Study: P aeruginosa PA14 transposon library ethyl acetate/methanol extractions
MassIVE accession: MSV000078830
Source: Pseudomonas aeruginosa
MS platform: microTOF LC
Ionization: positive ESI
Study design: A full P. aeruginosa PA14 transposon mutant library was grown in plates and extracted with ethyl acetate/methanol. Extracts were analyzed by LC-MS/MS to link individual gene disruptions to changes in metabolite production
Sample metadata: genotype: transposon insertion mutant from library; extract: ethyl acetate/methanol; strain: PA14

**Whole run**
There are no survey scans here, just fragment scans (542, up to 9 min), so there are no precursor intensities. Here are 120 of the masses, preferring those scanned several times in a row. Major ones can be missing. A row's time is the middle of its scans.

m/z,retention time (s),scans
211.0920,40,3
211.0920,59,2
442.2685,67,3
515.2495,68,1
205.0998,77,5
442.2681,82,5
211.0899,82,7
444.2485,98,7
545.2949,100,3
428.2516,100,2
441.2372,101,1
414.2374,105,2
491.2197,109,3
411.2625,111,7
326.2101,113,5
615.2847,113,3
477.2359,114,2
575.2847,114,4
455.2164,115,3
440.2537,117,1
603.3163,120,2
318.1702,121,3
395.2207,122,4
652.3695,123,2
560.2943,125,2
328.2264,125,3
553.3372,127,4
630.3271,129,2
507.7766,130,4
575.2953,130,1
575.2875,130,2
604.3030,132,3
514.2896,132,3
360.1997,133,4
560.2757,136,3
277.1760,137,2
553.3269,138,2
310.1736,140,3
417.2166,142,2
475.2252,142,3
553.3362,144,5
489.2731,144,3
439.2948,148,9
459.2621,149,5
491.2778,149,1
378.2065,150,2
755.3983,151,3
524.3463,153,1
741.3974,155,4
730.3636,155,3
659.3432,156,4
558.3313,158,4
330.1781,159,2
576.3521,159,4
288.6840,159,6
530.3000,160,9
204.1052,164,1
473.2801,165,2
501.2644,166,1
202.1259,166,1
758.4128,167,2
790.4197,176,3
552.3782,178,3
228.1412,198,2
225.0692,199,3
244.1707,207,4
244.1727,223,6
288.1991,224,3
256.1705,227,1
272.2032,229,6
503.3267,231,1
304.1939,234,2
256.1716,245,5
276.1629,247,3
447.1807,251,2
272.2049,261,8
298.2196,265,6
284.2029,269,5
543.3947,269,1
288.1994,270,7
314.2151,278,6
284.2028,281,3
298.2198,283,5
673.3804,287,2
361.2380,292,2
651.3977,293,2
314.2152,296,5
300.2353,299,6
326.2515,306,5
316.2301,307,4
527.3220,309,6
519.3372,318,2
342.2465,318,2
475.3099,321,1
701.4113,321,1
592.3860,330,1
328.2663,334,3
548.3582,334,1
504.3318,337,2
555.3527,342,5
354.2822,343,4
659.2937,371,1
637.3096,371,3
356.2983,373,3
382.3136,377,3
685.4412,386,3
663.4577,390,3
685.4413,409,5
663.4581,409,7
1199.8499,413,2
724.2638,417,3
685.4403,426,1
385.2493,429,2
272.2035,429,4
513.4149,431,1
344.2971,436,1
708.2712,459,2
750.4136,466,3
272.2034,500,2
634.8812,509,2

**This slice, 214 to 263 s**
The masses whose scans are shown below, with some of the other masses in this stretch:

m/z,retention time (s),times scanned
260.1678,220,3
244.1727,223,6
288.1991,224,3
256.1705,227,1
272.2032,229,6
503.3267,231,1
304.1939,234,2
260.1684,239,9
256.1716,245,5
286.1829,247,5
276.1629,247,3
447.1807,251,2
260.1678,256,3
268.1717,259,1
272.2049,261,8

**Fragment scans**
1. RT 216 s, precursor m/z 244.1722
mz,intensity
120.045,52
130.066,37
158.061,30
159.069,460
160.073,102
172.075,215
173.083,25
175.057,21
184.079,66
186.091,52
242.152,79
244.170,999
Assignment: Tentative composition C16H22NO+. A better scan would help confirm this. Confidence 0.60.
Structure candidates for C16H21NO [M+H]+, most likely first:
HHQ, CCCCCCCc1cc(=O)c2ccccc2[nH]1: 6%
2-(5-methylhexyl)-1H-quinolin-4-one, CC(C)CCCCc1cc(=O)c2ccccc2[nH]1: 4%
something else: 90%
Peak formulas, by exact mass:
m/z 244.170 C16H22NO+ (precursor)
m/z 186.091 C12H12NO+ (C4H10 lost)
m/z 172.075 C11H10NO+ (C5H12 lost)
m/z 158.061 C10H8NO+ (C6H14 lost)
m/z 130.066 C9H8N+
m/z 120.045 C7H6NO+

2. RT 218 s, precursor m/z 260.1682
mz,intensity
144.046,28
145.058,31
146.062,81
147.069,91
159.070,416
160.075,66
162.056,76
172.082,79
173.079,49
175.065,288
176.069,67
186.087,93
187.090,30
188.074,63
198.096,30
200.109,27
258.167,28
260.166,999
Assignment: Likely calcium adduct ion: CaC15H26N+. Confidence 0.82.

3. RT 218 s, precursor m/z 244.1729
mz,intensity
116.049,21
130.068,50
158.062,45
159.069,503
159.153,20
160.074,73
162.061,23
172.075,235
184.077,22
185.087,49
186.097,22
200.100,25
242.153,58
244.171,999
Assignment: Tentative composition C16H22NO+. A better scan would help confirm this. Confidence 0.78.
Peak formulas, by exact mass:
m/z 244.171 C16H22NO+ (precursor)
m/z 172.075 C11H10NO+ (C5H12 lost)
m/z 116.049 C8H6N+

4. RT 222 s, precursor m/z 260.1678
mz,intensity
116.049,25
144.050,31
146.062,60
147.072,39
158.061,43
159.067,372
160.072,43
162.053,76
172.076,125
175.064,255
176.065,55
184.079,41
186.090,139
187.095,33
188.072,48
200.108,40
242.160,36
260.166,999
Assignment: Likely calcium adduct ion: CaC15H26N+. Confidence 0.70.

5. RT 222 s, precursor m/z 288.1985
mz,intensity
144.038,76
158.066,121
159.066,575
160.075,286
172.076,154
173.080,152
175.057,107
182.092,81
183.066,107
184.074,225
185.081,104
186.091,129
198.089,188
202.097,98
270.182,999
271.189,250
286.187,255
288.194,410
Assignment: Tentative composition C18H26NO2+. A better scan would help confirm this. Confidence 0.76.
Peak formulas, by exact mass:
m/z 288.194 C18H26NO2+ (precursor)
m/z 270.182 C18H24NO+ (H2O lost)
m/z 186.091 C12H12NO+
m/z 172.076 C11H10NO+
m/z 160.075 C10H10NO+

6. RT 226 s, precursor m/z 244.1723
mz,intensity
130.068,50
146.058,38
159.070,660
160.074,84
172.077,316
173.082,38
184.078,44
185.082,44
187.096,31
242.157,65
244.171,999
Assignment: Likely HHQ, CCCCCCCc1cc(=O)c2ccccc2[nH]1 (C16H21NO, [M+H]+). Confidence 0.88. Class: Quinolines and derivatives. A better scan would help confirm this.
Structure candidates for C16H21NO [M+H]+, most likely first:
HHQ, CCCCCCCc1cc(=O)c2ccccc2[nH]1: 88%
something else: 12%
Peak formulas, by exact mass:
m/z 244.171 C16H22NO+ (precursor)
m/z 172.077 C11H10NO+ from *CCc1cc(=O)c2ccccc2[nH]1

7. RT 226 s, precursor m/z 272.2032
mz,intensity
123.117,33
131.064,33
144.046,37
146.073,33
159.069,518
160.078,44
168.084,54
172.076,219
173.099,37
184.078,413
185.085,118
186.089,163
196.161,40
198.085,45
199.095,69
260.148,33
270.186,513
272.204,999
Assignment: Tentative composition C18H26NO+. A better scan would help confirm this.

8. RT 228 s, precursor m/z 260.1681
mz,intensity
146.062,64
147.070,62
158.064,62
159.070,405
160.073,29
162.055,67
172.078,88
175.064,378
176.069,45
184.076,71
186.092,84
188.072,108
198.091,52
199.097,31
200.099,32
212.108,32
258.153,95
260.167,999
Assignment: Likely calcium adduct ion: CaC15H26N+. Confidence 0.53.

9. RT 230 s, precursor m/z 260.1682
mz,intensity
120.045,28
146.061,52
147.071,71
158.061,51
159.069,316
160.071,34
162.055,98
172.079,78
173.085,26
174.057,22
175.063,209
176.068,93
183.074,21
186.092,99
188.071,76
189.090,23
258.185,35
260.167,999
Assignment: Likely calcium adduct ion: CaC15H26N+. Confidence 0.82.

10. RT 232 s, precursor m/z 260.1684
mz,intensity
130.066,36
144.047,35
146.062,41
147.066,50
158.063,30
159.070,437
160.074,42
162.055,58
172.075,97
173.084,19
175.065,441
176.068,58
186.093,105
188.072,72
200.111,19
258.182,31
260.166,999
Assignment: Likely calcium adduct ion: CaC15H26N+. Confidence 0.82.

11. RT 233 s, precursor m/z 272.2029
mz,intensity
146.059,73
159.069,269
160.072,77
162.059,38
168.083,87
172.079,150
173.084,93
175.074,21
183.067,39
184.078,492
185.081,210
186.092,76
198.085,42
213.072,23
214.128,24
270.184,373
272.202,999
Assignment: Tentative composition C18H26NO+. A better scan would help confirm this.

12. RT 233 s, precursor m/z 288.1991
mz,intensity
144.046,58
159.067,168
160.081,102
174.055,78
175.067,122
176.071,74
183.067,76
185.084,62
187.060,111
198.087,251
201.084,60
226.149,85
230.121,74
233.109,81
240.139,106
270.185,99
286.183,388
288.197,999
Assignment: Tentative composition C18H26NO2+.

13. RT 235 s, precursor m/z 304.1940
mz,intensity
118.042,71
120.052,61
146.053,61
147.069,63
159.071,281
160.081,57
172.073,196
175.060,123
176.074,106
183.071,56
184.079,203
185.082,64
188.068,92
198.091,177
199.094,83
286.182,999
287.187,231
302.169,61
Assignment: Tentative composition C18H26NO3+. A better scan would help confirm this.

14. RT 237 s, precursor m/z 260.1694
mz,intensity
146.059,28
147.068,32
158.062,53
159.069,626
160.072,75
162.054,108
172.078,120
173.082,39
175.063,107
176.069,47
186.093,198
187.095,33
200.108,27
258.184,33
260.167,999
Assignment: Likely calcium adduct ion: CaC15H26N+. Confidence 0.70.

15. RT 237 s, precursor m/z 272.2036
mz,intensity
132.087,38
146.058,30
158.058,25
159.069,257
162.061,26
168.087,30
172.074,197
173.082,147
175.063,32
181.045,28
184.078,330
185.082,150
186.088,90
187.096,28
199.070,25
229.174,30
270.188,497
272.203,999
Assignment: Tentative composition C18H26NO+. A better scan would help confirm this.

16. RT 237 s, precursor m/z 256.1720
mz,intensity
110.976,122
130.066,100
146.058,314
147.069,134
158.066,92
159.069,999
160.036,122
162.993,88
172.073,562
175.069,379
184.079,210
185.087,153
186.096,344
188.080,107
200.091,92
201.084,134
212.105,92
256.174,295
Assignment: Tentative composition C17H22NO+. A better scan would help confirm this. Some main peaks are unassigned, so the spectrum may be mixed.

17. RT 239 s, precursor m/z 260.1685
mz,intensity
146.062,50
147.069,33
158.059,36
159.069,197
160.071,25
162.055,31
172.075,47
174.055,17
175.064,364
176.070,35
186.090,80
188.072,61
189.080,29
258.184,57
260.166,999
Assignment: Likely calcium adduct ion: CaC15H26N+. Confidence 0.82.

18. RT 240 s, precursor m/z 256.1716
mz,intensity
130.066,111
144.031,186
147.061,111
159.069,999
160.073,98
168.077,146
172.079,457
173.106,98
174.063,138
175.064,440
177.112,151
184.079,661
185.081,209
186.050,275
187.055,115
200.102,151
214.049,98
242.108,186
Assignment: Tentative composition C17H22NO+. A better scan would help confirm this. Some main peaks are unassigned, so the spectrum may be mixed.

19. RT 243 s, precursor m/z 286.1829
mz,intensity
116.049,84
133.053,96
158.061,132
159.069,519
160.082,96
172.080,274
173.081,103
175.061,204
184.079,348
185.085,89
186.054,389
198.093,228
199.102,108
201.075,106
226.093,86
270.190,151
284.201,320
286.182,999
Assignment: Ion C18H24NO2+, likely [M+H]+ of C18H23NO2; structure open.

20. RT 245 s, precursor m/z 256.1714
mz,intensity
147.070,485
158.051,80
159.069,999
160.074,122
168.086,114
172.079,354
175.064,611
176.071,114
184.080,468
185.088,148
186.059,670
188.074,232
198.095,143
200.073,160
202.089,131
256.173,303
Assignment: Likely calcium adduct ion: CaC13H28O2+. Confidence 0.63.

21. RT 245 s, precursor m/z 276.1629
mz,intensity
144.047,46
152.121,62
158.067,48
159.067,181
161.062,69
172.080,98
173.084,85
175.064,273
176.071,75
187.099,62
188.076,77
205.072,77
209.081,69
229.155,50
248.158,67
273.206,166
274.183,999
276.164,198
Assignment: Tentative composition C16H22NO3+. A better scan would help confirm this. Some main peaks are unassigned, so the spectrum may be mixed.

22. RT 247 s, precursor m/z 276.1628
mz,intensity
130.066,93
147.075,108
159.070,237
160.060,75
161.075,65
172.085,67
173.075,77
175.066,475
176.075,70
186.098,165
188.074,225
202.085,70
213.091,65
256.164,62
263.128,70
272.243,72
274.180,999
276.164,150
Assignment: Tentative composition C16H22NO3+. A better scan would help confirm this. Some main peaks are unassigned, so the spectrum may be mixed.

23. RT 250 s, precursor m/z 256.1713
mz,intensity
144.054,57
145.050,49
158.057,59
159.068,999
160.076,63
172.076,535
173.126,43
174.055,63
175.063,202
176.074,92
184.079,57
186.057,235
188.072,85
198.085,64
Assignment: Likely calcium adduct ion: CaC13H28O2+. Confidence 0.65.

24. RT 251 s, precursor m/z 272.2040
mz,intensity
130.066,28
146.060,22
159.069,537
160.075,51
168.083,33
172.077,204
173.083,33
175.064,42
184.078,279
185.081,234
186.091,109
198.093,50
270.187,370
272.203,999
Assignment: Tentative composition C18H26NO+. A better scan would help confirm this.

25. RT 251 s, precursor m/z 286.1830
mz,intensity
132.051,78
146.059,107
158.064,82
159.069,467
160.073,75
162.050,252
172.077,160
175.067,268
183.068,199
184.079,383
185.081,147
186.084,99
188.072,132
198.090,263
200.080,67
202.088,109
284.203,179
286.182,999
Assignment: Tentatively 1-hydroxy-2-(non-1-en-1-yl)quinolin-4-one, CCCCCCCC=Cc1cc(=O)c2ccccc2n1O (C18H23NO2, [M+H]+).

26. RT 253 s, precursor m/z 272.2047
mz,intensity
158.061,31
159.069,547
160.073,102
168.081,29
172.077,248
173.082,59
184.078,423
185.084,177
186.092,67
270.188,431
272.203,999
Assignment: Tentative composition C18H26NO+. A better scan would help confirm this.

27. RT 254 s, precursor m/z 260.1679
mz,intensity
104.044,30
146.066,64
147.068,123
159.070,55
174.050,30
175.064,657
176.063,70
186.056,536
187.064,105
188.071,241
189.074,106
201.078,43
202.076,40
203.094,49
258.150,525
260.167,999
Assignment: Tentative composition C16H22NO2+. A better scan would help confirm this.

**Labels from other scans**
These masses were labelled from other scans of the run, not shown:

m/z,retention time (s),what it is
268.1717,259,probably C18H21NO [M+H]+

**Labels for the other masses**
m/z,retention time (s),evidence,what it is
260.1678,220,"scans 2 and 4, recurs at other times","probably a calcium adduct ion (perhaps background, or a peak's tail)"
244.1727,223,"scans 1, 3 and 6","likely HHQ, C16H21NO [M+H]+"
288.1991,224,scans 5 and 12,tentatively C18H26NO2+
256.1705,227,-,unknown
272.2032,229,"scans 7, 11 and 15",tentatively C18H26NO+
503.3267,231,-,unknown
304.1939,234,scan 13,tentatively C18H26NO3+
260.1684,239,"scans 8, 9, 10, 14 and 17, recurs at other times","probably a calcium adduct ion (perhaps background, or a peak's tail)"
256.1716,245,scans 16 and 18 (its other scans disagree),tentatively C17H22NO+ (the spectrum may be mixed)
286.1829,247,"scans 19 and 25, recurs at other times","tentatively 1-hydroxy-2-(non-1-en-1-yl)quinolin-4-one, C18H23NO2 [M+H]+ (perhaps background, or a peak's tail)"
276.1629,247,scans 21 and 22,tentatively C16H22NO3+ (the spectrum may be mixed)
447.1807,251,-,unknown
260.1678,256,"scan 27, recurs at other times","tentatively C16H22NO2+ (perhaps background, or a peak's tail)"
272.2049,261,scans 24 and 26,tentatively C18H26NO+